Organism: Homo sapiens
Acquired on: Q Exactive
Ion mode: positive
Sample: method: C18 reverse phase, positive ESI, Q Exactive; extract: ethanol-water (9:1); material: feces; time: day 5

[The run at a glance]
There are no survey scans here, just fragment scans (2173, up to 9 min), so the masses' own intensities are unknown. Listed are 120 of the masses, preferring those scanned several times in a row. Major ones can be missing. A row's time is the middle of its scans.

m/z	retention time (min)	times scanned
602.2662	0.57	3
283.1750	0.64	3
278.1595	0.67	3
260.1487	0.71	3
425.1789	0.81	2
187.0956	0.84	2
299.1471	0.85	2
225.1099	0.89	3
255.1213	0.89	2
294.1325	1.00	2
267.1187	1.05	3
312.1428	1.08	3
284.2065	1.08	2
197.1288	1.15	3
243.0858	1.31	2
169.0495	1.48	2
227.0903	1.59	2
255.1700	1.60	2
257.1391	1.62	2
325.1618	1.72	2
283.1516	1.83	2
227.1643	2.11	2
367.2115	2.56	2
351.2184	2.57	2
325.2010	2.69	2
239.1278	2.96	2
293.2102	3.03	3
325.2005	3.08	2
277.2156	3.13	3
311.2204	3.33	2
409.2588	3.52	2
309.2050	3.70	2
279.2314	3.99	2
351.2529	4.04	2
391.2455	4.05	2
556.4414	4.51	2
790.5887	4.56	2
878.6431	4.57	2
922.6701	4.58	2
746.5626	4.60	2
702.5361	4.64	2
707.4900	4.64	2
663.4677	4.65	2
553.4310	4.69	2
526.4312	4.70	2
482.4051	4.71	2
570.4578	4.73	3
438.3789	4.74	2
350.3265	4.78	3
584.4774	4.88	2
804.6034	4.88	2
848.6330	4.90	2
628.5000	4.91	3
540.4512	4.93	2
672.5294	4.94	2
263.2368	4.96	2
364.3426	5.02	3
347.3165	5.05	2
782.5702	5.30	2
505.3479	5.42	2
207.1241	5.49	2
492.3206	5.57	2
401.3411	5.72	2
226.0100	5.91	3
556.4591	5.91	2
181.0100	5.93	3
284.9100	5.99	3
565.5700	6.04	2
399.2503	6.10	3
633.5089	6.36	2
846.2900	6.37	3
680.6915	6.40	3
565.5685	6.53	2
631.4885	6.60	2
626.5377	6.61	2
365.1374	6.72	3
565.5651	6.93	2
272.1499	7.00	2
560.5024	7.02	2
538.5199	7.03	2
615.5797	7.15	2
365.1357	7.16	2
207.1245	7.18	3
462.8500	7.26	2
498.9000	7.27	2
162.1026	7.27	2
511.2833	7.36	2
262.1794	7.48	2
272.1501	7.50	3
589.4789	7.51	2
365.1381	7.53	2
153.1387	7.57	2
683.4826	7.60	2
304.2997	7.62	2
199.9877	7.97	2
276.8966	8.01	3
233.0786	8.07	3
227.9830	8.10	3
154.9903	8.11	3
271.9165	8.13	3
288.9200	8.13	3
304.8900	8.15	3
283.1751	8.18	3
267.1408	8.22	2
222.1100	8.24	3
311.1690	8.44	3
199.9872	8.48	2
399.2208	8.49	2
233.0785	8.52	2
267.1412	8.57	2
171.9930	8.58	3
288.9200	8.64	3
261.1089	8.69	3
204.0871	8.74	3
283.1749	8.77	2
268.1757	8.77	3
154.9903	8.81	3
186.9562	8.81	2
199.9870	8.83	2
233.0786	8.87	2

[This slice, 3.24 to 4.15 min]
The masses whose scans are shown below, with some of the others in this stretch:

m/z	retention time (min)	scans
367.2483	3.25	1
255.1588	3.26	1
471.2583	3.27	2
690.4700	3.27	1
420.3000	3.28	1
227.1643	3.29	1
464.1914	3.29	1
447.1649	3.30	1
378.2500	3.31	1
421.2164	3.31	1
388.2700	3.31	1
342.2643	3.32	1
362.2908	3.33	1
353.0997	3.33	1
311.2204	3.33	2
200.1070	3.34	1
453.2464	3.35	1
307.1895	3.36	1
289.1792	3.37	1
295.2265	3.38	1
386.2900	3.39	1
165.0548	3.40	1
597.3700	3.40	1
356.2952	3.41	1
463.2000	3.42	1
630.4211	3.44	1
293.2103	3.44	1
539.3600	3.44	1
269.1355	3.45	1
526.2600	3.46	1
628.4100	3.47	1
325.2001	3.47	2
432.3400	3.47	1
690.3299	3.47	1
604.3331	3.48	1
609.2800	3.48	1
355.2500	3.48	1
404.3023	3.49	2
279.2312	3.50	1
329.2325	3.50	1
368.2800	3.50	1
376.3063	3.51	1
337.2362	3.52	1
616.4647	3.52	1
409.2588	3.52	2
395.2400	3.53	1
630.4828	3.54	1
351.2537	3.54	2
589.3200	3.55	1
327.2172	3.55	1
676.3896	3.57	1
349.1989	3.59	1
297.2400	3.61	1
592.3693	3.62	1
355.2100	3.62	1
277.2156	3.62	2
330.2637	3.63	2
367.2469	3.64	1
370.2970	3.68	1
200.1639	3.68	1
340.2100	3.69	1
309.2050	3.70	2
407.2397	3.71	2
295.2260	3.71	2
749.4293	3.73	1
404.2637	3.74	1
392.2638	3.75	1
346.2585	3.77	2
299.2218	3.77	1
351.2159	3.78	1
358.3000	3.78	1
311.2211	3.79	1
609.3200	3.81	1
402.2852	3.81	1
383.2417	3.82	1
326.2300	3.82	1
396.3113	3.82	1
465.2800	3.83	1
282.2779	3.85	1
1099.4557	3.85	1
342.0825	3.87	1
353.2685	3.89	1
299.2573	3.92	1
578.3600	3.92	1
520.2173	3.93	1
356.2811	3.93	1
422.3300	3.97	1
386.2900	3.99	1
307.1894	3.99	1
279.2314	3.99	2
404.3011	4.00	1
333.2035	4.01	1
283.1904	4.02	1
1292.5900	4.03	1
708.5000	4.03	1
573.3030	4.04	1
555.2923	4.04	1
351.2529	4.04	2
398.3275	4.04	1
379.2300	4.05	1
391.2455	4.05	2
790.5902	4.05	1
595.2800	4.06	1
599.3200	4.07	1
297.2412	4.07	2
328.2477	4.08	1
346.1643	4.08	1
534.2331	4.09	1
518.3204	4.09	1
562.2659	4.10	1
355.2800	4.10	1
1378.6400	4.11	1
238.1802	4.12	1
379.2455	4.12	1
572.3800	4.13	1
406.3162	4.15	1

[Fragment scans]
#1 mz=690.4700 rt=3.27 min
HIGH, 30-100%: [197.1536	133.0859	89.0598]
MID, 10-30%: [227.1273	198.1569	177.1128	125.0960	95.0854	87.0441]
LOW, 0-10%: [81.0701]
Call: Small ions: 95.0854 C7H11+, 89.0598 C4H9O2+, 87.0441 C4H7O2+, 81.0701 C6H9+. Often a marker: 89.0598 (polyethylene glycol unit); isomers are possible. Tentative formulas, best first: C36H69NO9P+ 0.43.

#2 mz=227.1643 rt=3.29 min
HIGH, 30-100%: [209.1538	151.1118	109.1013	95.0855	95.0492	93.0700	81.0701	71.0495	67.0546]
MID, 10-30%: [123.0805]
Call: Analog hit: FA 18:3;O | [M+H]+ | delta -68.0626 | -C5H8. So [M+H]+ of C13H22O3. The scaffold is a hypothesis.
Peak assignments: 209.1538 C13H21O2+ (H2O lost) | 151.1118 C10H15O+ (C3H8O2 lost) | 123.0805 C8H11O+ | 109.1013 C8H13+ | 95.0855 C7H11+ | 95.0492 C6H7O+ | 93.0700 C7H9+ | 81.0701 C6H9+ | 71.0495 C4H7O+ | 67.0546 C5H7+

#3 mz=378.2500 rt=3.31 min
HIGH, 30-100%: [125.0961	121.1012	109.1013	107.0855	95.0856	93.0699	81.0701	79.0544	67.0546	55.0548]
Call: Composition C18H36NO7+; not identified further. Another ion of the same compound would help confirm this.
Peak assignments: 125.0961 C8H13O+ | 121.1012 C9H13+ | 109.1013 C8H13+ | 107.0855 C8H11+ | 95.0856 C7H11+ | 93.0699 C7H9+ | 81.0701 C6H9+ | 79.0544 C6H7+ | 67.0546 C5H7+ | 55.0548 C4H7+

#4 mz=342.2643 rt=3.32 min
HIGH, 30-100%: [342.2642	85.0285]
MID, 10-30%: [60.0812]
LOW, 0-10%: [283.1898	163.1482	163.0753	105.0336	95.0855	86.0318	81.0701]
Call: [M+H]+ of CAR 12:1, C19H35NO4 (rule-based lipid annotation). The chain is known only by its carbons and double bonds.
Peak assignments: 342.2642 C19H36NO4+ (precursor) | 283.1898 C16H27O4+ (C3H9N lost) | 163.1482 C12H19+ | 163.0753 C10H11O2+ | 105.0336 C7H5O+ | 95.0855 C7H11+ | 85.0285 C4H5O2+ | 81.0701 C6H9+ | 60.0812 C3H10N+

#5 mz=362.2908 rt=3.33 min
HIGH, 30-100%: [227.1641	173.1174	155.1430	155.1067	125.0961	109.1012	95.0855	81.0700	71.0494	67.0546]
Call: Tentatively the lipid FA 19:1;O3 (C19H36O5, [M+NH4]+).
Peak assignments: 173.1174 C9H17O3+ | 155.1430 C10H19O+ | 155.1067 C9H15O2+ | 125.0961 C8H13O+ | 109.1012 C8H13+ | 95.0855 C7H11+ | 81.0700 C6H9+ | 71.0494 C4H7O+ | 67.0546 C5H7+

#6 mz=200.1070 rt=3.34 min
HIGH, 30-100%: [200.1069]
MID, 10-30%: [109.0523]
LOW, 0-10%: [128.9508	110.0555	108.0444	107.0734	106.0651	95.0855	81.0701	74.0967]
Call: Ion C13H14NO+, likely [M+H]+ of C13H13NO; structure open. Likely class: Benzene and substituted derivatives.
Possible structures for C13H13NO [M+H]+ (probability): 16% p-(p-Toluidino)phenol, Cc1ccc(Nc2ccc(O)cc2)cc1 | 3% 4-(2-methylanilino)phenol, Cc1ccccc1Nc1ccc(O)cc1 | 81% not listed
Peak assignments: 200.1069 C13H14NO+ (precursor) | 109.0523 C6H7NO+• | 108.0444 C6H6NO+ (C7H8 lost) | 107.0734 C7H9N+• | 106.0651 C7H8N+ (C6H6O lost) | 95.0855 C7H11+ | 81.0701 C6H9+

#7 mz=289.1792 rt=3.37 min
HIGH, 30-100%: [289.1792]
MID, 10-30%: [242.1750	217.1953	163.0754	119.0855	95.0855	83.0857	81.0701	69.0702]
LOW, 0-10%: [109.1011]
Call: Ion formula probably C18H25O3+.
Peak assignments: 289.1792 C18H25O3+ (precursor) | 217.1953 C16H25+ (C2O3 lost) | 163.0754 C10H11O2+ | 119.0855 C9H11+ | 109.1011 C8H13+ | 95.0855 C7H11+ | 83.0857 C6H11+ | 81.0701 C6H9+ | 69.0702 C5H9+

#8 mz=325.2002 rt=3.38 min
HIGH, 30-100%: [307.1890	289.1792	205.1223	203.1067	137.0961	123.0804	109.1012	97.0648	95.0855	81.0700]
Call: Composition C18H29O5+; not identified further.
Peak assignments: 307.1890 C18H27O4+ (H2O lost) | 289.1792 C18H25O3+ (2 H2O lost) | 205.1223 C13H17O2+ | 137.0961 C9H13O+ | 123.0804 C8H11O+ | 109.1012 C8H13+ | 97.0648 C6H9O+ | 95.0855 C7H11+ | 81.0700 C6H9+

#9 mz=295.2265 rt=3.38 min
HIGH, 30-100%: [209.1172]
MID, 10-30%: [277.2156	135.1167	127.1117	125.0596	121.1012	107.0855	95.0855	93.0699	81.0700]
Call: Ion C18H31O3+, likely [M+H]+ of C18H30O3; structure open.
Peak assignments: 277.2156 C18H29O2+ (H2O lost) | 209.1172 C12H17O3+ (C6H14 lost) | 135.1167 C10H15+ | 127.1117 C8H15O+ | 125.0596 C7H9O2+ | 121.1012 C9H13+ | 107.0855 C8H11+ | 95.0855 C7H11+ | 93.0699 C7H9+ | 81.0700 C6H9+

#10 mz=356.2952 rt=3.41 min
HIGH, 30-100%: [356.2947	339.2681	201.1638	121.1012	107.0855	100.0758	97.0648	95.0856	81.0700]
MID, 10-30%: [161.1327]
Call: Ion C24H38NO+, likely [M+H-2H2O]+ of C24H41NO3; structure open.
Possible structures (probability): 8% CC(CCC(N)=O)C1CCC2C3C(O)CC4CC(O)CCC4(C)C3CCC12C as [M+H-2H2O]+ | 6% CC(CCC(N)=O)C1CCC2C3CC(O)C4CC(O)CCC4(C)C3CCC12C as [M+H-2H2O]+ (in silico) | 4% CC(CCC(N)=O)C1CCC2C3=CCC4CC(O)CCC4(C)C3CCC21C as [M+H-H2O]+ | 82% not listed
Peak assignments: 356.2947 C24H38NO+ (precursor) | 339.2681 C24H35O+ (NH3 lost) | 201.1638 C15H21+ | 161.1327 C12H17+ | 121.1012 C9H13+ | 107.0855 C8H11+ | 100.0758 C5H10NO+ | 97.0648 C6H9O+ | 95.0856 C7H11+ | 81.0700 C6H9+

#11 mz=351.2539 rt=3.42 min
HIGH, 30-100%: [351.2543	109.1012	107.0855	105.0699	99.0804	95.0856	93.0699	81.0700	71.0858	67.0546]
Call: Composition C21H35O4+; not identified further.
Peak assignments: 351.2543 C21H35O4+ (precursor) | 109.1012 C8H13+ | 107.0855 C8H11+ | 105.0699 C8H9+ | 99.0804 C6H11O+ | 95.0856 C7H11+ | 93.0699 C7H9+ | 81.0700 C6H9+ | 71.0858 C5H11+ | 67.0546 C5H7+

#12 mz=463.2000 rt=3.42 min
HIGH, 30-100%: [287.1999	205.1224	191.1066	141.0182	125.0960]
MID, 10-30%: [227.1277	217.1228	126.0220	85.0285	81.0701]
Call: Small ions: 85.0285 C4H5O2+, 81.0701 C6H9+. Tentative formulas, best first: C22H31N4O5S+ 0.10.

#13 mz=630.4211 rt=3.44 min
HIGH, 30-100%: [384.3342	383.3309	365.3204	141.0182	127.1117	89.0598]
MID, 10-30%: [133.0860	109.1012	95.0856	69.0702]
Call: Ion C33H60NO10+, likely [M+NH4]+ of C33H56O10; structure open.
Peak assignments: 141.0182 C6H5O4+ | 133.0860 C6H13O3+ | 127.1117 C8H15O+ | 109.1012 C8H13+ | 95.0856 C7H11+ | 89.0598 C4H9O2+ | 69.0702 C5H9+

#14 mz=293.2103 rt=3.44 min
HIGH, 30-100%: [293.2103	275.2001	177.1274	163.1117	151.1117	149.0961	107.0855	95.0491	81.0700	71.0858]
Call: Composition C18H29O3+; not identified further.
Peak assignments: 293.2103 C18H29O3+ (precursor) | 275.2001 C18H27O2+ (H2O lost) | 177.1274 C12H17O+ | 163.1117 C11H15O+ | 151.1117 C10H15O+ | 149.0961 C10H13O+ | 107.0855 C8H11+ | 95.0491 C6H7O+ | 81.0700 C6H9+ | 71.0858 C5H11+

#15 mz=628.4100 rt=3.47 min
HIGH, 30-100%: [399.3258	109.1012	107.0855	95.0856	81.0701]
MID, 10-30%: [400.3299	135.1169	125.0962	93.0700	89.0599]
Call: Ion C33H58NO10+, likely [M+NH4]+ of C33H54O10; structure open. Likely class: Steroids and steroid derivatives.
Peak assignments: 399.3258 C27H43O2+ | 135.1169 C10H15+ | 125.0962 C8H13O+ | 109.1012 C8H13+ | 107.0855 C8H11+ | 95.0856 C7H11+ | 93.0700 C7H9+ | 89.0599 C4H9O2+ | 81.0701 C6H9+

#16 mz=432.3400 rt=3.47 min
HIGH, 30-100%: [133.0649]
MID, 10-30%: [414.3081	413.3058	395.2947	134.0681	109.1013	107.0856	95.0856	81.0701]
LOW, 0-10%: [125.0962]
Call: Small ions: 109.1013 C8H13+, 107.0856 C8H11+, 95.0856 C7H11+, 81.0701 C6H9+.

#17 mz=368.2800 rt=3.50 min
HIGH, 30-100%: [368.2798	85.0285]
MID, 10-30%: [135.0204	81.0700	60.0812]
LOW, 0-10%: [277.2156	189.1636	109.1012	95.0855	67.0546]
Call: Composition C21H38NO4+; not identified further.
Peak assignments: 368.2798 C21H38NO4+ (precursor) | 277.2156 C18H29O2+ (C3H9NO2 lost) | 189.1636 C14H21+ | 109.1012 C8H13+ | 95.0855 C7H11+ | 85.0285 C4H5O2+ | 81.0700 C6H9+ | 67.0546 C5H7+ | 60.0812 C3H10N+

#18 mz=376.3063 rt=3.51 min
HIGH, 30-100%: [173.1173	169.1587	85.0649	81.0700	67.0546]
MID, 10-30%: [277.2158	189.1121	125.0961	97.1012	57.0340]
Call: Ion C20H42NO5+, likely [M+NH4]+ of C20H38O5; structure open.
Peak assignments: 277.2158 C18H29O2+ | 189.1121 C9H17O4+ | 173.1173 C9H17O3+ | 169.1587 C11H21O+ | 125.0961 C8H13O+ | 97.1012 C7H13+ | 85.0649 C5H9O+ | 81.0700 C6H9+ | 67.0546 C5H7+ | 57.0340 C3H5O+

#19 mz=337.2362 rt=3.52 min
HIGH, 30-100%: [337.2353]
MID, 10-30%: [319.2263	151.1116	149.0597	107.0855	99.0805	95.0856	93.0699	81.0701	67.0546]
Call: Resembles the [M+H]+ spectrum of FA 18:3;O (m/z 295.2268); the precursor differs by +C2H2O. That gives C20H32O4 ([M+H]+). The formula is firmer than the structure.
Peak assignments: 337.2353 C20H33O4+ (precursor) | 319.2263 C20H31O3+ (H2O lost) | 151.1116 C10H15O+ | 107.0855 C8H11+ | 99.0805 C6H11O+ | 95.0856 C7H11+ | 93.0699 C7H9+ | 81.0701 C6H9+ | 67.0546 C5H7+

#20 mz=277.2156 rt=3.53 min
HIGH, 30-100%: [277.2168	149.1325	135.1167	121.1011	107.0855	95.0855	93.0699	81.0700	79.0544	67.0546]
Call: Composition C18H29O2+; not identified further.
Peak assignments: 277.2168 C18H29O2+ (precursor) | 149.1325 C11H17+ | 135.1167 C10H15+ | 121.1011 C9H13+ | 107.0855 C8H11+ | 95.0855 C7H11+ | 93.0699 C7H9+ | 81.0700 C6H9+ | 79.0544 C6H7+ | 67.0546 C5H7+

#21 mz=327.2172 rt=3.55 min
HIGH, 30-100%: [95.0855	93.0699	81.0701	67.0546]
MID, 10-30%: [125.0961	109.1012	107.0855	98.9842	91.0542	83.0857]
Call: Ion C18H31O5+, likely [M+H]+ of C18H30O5; structure open. This scan alone may not settle the call.
Peak assignments: 125.0961 C8H13O+ | 109.1012 C8H13+ | 107.0855 C8H11+ | 95.0855 C7H11+ | 93.0699 C7H9+ | 91.0542 C7H7+ | 83.0857 C6H11+ | 81.0701 C6H9+ | 67.0546 C5H7+

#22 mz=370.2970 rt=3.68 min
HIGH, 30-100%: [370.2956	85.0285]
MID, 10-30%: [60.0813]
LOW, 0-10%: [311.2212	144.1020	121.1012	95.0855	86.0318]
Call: CAR 14:1, C21H39NO4, [M+H]+; acylcarnitine by its class-specific fragments. Double-bond position and branching are not determined.
Peak assignments: 370.2956 C21H40NO4+ (precursor) | 311.2212 C18H31O4+ (C3H9N lost) | 85.0285 C4H5O2+ | 60.0813 C3H10N+

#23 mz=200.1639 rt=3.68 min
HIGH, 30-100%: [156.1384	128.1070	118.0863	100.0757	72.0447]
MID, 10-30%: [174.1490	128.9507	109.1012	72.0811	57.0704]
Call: Ion C11H22NO2+, likely [M+H]+ of C11H21NO2; structure open.
Peak assignments: 174.1490 C9H20NO2+ (C2H2 lost) | 156.1384 C9H18NO+ (C2H4O lost) | 128.1070 C7H14NO+ (C4H8O lost) | 118.0863 C5H12NO2+ (C6H10 lost) | 109.1012 C8H13+ (C3H9NO2 lost) | 100.0757 C5H10NO+ | 72.0811 C4H10N+ | 72.0447 C3H6NO+ | 57.0704 C4H9+

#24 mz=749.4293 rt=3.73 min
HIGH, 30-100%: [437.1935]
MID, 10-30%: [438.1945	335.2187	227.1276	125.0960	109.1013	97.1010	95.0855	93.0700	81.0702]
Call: Small ions: 109.1013 C8H13+, 97.1010 C7H13+, 95.0855 C7H11+, 93.0700 C7H9+, 81.0702 C6H9+.

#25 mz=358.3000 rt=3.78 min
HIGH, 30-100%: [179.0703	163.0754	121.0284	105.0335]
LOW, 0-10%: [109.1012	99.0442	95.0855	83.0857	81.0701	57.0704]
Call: Small ions: 109.1012 C8H13+, 95.0855 C7H11+, 83.0857 C6H11+, 81.0701 C6H9+, 57.0704 C4H9+.

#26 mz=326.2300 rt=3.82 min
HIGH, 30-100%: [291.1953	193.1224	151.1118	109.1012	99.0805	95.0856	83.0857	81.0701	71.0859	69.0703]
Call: Ion formula probably C18H32NO4+. This scan alone may not settle the call.
Possible structures for C18H33NO5 [M+H-H2O]+ (probability): 19% N-Myristoyl Aspartic acid, CCCCCCCCCCCCCC(=O)NC(CC(=O)O)C(=O)O | 81% not listed
Peak assignments: 291.1953 C18H27O3+ (H2O + NH3 lost) | 193.1224 C12H17O2+ | 151.1118 C10H15O+ | 109.1012 C8H13+ | 99.0805 C6H11O+ | 95.0856 C7H11+ | 83.0857 C6H11+ | 81.0701 C6H9+ | 71.0859 C5H11+ | 69.0703 C5H9+

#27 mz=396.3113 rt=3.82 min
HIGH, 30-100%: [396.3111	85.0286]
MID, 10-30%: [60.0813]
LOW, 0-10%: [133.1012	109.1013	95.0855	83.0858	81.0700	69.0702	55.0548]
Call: Composition C23H42NO4+; not identified further.
Peak assignments: 396.3111 C23H42NO4+ (precursor) | 133.1012 C10H13+ | 109.1013 C8H13+ | 95.0855 C7H11+ | 85.0286 C4H5O2+ | 83.0858 C6H11+ | 81.0700 C6H9+ | 69.0702 C5H9+ | 60.0813 C3H10N+ | 55.0548 C4H7+

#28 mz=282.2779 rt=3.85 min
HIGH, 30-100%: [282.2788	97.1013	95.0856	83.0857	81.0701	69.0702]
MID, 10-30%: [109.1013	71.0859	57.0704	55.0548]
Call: Composition C18H36NO+; not identified further.
Peak assignments: 282.2788 C18H36NO+ (precursor) | 109.1013 C8H13+ | 97.1013 C7H13+ | 95.0856 C7H11+ | 83.0857 C6H11+ | 81.0701 C6H9+ | 71.0859 C5H11+ | 69.0702 C5H9+ | 57.0704 C4H9+ | 55.0548 C4H7+

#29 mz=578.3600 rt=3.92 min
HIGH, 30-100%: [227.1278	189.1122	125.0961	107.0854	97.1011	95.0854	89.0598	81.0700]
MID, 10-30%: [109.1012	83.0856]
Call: Small ions: 109.1012 C8H13+, 107.0854 C8H11+, 97.1011 C7H13+, 95.0854 C7H11+, 89.0598 C4H9O2+, 83.0856 C6H11+, 81.0700 C6H9+. Often a marker: 89.0598 (polyethylene glycol unit); isomers are possible.

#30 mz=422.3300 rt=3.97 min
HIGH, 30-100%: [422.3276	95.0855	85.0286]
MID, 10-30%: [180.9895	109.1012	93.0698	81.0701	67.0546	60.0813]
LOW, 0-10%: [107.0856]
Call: Composition C25H44NO4+; not identified further. Likely class: Fatty Acyls.
Peak assignments: 422.3276 C25H44NO4+ (precursor) | 109.1012 C8H13+ | 107.0856 C8H11+ | 95.0855 C7H11+ | 93.0698 C7H9+ | 85.0286 C4H5O2+ | 81.0701 C6H9+ | 67.0546 C5H7+ | 60.0813 C3H10N+

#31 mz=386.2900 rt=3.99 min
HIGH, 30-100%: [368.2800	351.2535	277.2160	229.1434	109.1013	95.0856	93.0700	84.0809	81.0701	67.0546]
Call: Composition C21H40NO5+; not identified further.
Peak assignments: 368.2800 C21H38NO4+ (H2O lost) | 351.2535 C21H35O4+ (H2O + NH3 lost) | 277.2160 C18H29O2+ | 229.1434 C12H21O4+ | 109.1013 C8H13+ | 95.0856 C7H11+ | 93.0700 C7H9+ | 84.0809 C5H10N+ | 81.0701 C6H9+ | 67.0546 C5H7+

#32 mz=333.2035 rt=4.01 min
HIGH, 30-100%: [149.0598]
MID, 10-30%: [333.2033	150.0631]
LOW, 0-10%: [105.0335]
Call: Composition C18H30NaO4+; not identified further. Another ion of the same compound would help confirm this.
Peak assignments: 333.2033 C18H30NaO4+ (precursor) | 149.0598 C9H9O2+ | 105.0335 C7H5O+

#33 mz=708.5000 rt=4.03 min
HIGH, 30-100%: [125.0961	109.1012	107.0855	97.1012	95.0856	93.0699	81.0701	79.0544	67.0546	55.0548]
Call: Small ions: 109.1012 C8H13+, 107.0855 C8H11+, 97.1012 C7H13+, 95.0856 C7H11+, 93.0699 C7H9+, 81.0701 C6H9+, 79.0544 C6H7+, 67.0546 C5H7+, 55.0548 C4H7+. Tentative formulas, best first: C40H70NO9+ 0.09.

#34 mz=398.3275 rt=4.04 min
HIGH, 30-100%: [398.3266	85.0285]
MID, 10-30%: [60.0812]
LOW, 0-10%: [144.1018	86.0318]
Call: acylcarnitine; CAR 16:1; C23H43NO4; [M+H]+. Double-bond position and branching are not determined.
Peak assignments: 398.3266 C23H44NO4+ (precursor) | 85.0285 C4H5O2+ | 60.0812 C3H10N+

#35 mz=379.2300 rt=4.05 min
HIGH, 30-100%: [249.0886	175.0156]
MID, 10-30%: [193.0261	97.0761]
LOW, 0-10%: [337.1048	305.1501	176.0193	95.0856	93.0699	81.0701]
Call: Small ions: 97.0761 C5H9N2+, 95.0856 C7H11+, 93.0699 C7H9+, 81.0701 C6H9+.

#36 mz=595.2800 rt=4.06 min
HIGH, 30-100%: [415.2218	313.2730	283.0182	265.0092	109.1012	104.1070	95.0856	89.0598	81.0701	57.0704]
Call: Small ions: 109.1012 C8H13+, 104.1070 C5H14NO+, 95.0856 C7H11+, 89.0598 C4H9O2+, 81.0701 C6H9+, 57.0704 C4H9+. Often a marker: 104.1070 (choline), 89.0598 (polyethylene glycol unit); isomers are possible.

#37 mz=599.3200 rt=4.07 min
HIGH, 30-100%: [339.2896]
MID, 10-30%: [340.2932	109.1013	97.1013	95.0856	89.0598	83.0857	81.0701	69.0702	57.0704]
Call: [M+H]+ of LPI 18:1, C27H51O12P.
Peak assignments: 339.2896 C21H39O3+ | 109.1013 C8H13+ | 97.1013 C7H13+ | 95.0856 C7H11+ | 89.0598 C4H9O2+ | 83.0857 C6H11+ | 81.0701 C6H9+ | 69.0702 C5H9+ | 57.0704 C4H9+

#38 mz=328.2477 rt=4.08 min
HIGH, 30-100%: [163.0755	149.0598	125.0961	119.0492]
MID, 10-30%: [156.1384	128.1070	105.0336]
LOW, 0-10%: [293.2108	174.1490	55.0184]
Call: Composition C18H34NO4+; not identified further.
Peak assignments: 293.2108 C18H29O3+ (H2O + NH3 lost) | 174.1490 C9H20NO2+ | 163.0755 C10H11O2+ | 156.1384 C9H18NO+ | 149.0598 C9H9O2+ | 125.0961 C8H13O+ | 119.0492 C8H7O+ | 105.0336 C7H5O+ | 55.0184 C3H3O+

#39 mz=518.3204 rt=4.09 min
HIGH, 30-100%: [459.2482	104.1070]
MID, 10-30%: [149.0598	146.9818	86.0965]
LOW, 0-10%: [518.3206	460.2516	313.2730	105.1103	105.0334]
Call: Lipid LPC 16:0 (C24H50NO7P, [M+Na]+), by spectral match. The spectrum gives chain length, not branching or attachment site.
Peak assignments: 518.3206 C24H50NNaO7P+ (precursor) | 459.2482 C21H41NaO7P+ (C3H9N lost) | 313.2730 C19H37O3+ | 146.9818 C2H5NaO4P+ | 104.1070 C5H14NO+ | 86.0965 C5H12N+

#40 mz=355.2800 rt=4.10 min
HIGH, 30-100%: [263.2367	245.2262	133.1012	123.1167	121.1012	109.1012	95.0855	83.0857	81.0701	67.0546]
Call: Best formula C19H40O4 as [M+Na]+; not identified further.
Peak assignments: 263.2367 C18H31O+ | 245.2262 C18H29+ | 133.1012 C10H13+ | 123.1167 C9H15+ | 121.1012 C9H13+ | 109.1012 C8H13+ | 95.0855 C7H11+ | 83.0857 C6H11+ | 81.0701 C6H9+ | 67.0546 C5H7+

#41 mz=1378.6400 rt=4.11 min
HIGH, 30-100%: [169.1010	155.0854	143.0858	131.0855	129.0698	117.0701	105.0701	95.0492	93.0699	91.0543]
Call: Small ions: 169.1010 C13H13+, 155.0854 C12H11+, 143.0858 C11H11+, 131.0855 C10H11+, 129.0698 C10H9+, 117.0701 C9H9+, 105.0701 C8H9+, 93.0699 C7H9+, 91.0543 C7H7+. Often a marker: 91.0543 (benzyl or tropylium); isomers are possible.

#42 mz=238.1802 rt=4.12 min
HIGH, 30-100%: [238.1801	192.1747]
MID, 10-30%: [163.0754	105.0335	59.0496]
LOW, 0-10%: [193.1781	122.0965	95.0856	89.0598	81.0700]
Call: Ion C14H24NO2+, likely [M+H]+ of C14H23NO2; structure open.
Peak assignments: 238.1801 C14H24NO2+ (precursor) | 192.1747 C13H22N+ (CH2O2 lost) | 122.0965 C8H12N+ | 105.0335 C7H5O+ | 95.0856 C7H11+ | 81.0700 C6H9+ | 59.0496 C3H7O+

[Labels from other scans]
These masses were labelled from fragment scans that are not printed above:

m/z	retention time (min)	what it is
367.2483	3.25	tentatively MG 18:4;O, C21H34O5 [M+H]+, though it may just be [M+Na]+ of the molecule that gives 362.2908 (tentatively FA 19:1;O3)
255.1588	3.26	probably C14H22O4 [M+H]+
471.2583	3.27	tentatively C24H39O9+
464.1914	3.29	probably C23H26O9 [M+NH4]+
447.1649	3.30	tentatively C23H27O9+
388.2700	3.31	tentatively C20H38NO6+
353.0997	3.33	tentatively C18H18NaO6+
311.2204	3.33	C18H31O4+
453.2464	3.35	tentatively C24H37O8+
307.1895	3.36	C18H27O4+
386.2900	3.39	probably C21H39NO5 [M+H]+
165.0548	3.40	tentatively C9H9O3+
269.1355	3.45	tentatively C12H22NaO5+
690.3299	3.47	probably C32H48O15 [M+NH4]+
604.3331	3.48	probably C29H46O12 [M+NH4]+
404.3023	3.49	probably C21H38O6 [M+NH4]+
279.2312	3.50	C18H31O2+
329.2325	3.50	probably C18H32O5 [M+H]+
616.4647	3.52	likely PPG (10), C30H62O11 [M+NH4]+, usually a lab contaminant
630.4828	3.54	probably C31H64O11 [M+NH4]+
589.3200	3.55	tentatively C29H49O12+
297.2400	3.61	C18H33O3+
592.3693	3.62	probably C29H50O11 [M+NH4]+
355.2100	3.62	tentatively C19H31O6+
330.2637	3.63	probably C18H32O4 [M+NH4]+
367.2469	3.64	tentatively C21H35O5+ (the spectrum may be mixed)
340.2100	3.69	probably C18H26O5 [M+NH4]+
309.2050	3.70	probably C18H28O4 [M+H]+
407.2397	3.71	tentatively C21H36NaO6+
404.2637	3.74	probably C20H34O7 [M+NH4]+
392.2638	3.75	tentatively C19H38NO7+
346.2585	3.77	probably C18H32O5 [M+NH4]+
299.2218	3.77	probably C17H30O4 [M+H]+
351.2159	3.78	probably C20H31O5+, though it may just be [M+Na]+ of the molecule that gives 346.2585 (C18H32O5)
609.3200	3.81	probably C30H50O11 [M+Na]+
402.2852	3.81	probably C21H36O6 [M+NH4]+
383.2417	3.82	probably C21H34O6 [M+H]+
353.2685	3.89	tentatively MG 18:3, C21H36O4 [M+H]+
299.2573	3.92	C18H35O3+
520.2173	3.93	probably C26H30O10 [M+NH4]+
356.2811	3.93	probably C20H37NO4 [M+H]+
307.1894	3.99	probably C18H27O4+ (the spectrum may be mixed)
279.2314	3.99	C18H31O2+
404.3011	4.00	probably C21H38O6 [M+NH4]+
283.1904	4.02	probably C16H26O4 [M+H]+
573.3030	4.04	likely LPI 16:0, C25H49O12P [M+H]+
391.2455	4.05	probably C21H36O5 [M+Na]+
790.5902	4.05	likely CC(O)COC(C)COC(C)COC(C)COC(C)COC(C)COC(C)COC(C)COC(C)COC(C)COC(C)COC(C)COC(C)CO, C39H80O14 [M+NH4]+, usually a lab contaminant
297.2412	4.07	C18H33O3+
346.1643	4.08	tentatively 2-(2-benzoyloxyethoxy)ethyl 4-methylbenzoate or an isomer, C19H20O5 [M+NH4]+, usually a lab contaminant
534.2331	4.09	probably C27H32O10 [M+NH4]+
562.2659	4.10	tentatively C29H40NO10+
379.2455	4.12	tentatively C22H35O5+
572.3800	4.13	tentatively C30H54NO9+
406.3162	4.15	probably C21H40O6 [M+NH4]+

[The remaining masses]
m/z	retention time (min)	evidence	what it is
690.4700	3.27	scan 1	unassigned
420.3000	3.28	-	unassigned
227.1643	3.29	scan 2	probably C13H22O3 [M+H]+
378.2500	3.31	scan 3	probably C18H36NO7+
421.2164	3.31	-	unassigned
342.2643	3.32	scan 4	CAR 12:1, C19H35NO4 [M+H]+
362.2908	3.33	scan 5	tentatively FA 19:1;O3, C19H36O5 [M+NH4]+
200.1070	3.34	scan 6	probably C13H13NO [M+H]+
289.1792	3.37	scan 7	tentatively C18H25O3+
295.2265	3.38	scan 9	probably C18H30O3 [M+H]+
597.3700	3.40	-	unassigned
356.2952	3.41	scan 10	probably C24H41NO3 [M+H-2H2O]+
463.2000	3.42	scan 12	unassigned
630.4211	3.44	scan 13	probably C33H56O10 [M+NH4]+
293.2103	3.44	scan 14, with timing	probably [M+H-2H2O]+ of the molecule that gives 329.2325 (C18H32O5)
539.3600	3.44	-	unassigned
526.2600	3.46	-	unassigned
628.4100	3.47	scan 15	probably C33H54O10 [M+NH4]+
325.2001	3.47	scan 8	C18H29O5+
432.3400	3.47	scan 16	unassigned
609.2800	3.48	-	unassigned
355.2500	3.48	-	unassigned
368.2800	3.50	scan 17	C21H38NO4+
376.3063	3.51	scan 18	probably C20H38O5 [M+NH4]+
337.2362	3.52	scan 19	probably C20H32O4 [M+H]+
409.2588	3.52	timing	probably [M+Na]+ of the molecule that gives 404.3023 (C21H38O6)
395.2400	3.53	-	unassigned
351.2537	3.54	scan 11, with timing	probably [M+H-2H2O]+ of the molecule that gives 404.3023 (C21H38O6)
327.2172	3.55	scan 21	probably C18H30O5 [M+H]+
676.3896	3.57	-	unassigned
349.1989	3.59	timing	probably [M+Na]+ of the molecule that gives 327.2172 (C18H30O5)
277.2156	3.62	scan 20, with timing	probably [M+H-2H2O]+ of the molecule that gives 330.2637 (C18H32O4)
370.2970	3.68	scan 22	CAR 14:1, C21H39NO4 [M+H]+
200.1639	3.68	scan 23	probably C11H21NO2 [M+H]+
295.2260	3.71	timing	probably [M+H-H2O]+ of the molecule that gives 330.2637 (C18H32O4)
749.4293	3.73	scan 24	unassigned
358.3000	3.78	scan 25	unassigned
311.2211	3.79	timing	probably [M+H-H2O]+ of the molecule that gives 346.2585 (C18H32O5)
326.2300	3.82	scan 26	tentatively C18H32NO4+
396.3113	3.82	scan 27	C23H42NO4+
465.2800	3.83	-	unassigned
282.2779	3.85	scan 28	C18H36NO+
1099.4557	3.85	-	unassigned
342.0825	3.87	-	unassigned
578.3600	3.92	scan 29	unassigned
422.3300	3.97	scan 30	C25H44NO4+
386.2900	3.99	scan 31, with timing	probably [M+NH4]+ of the molecule that gives 391.2455 (C21H36O5)
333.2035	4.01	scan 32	probably C18H30NaO4+
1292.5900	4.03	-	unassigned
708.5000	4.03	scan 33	unassigned
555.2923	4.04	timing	probably [M+H-H2O]+ of the molecule that gives 573.3030 (likely LPI 16:0)
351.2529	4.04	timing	probably [M+H-2H2O]+ of the molecule that gives 404.3011 (C21H38O6)
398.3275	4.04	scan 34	CAR 16:1, C23H43NO4 [M+H]+
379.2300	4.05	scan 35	unassigned
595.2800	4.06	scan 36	unassigned
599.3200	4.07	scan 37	LPI 18:1, C27H51O12P [M+H]+
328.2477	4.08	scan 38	C18H34NO4+
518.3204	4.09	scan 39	putatively LPC 16:0, C24H50NO7P [M+Na]+
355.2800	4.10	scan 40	probably C19H40O4 [M+Na]+
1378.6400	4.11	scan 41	unassigned
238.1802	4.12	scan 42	probably C14H23NO2 [M+H]+

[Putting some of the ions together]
- At 3.49 min, 3 masses probably come from one molecule, C21H38O6: 404.3023 [M+NH4]+, 409.2588 [M+Na]+ and 351.2537 [M+H-2H2O]+.
- At 3.50 min, 2 masses probably come from one molecule, C18H32O5: 329.2325 [M+H]+ and 293.2103 [M+H-2H2O]+.
- At 3.55 min, 2 masses probably come from one molecule, C18H30O5: 327.2172 [M+H]+ and 349.1989 [M+Na]+.
- At 3.63 min, 3 masses probably come from one molecule, C18H32O4: 330.2637 [M+NH4]+, 295.2260 [M+H-H2O]+ and 277.2156 [M+H-2H2O]+.
- At 3.77 min, 2 masses probably come from one molecule, C18H32O5: 346.2585 [M+NH4]+ and 311.2211 [M+H-H2O]+.
- At 4.00 min, 2 masses probably come from one molecule, C21H38O6: 404.3011 [M+NH4]+ and 351.2529 [M+H-2H2O]+.
- At 4.04 min, 2 masses probably come from one molecule, likely LPI 16:0 (C25H49O12P): 573.3030 [M+H]+ and 555.2923 [M+H-H2O]+.
- At 4.05 min, 2 masses probably come from one molecule, C21H36O5: 391.2455 [M+Na]+ and 386.2900 [M+NH4]+.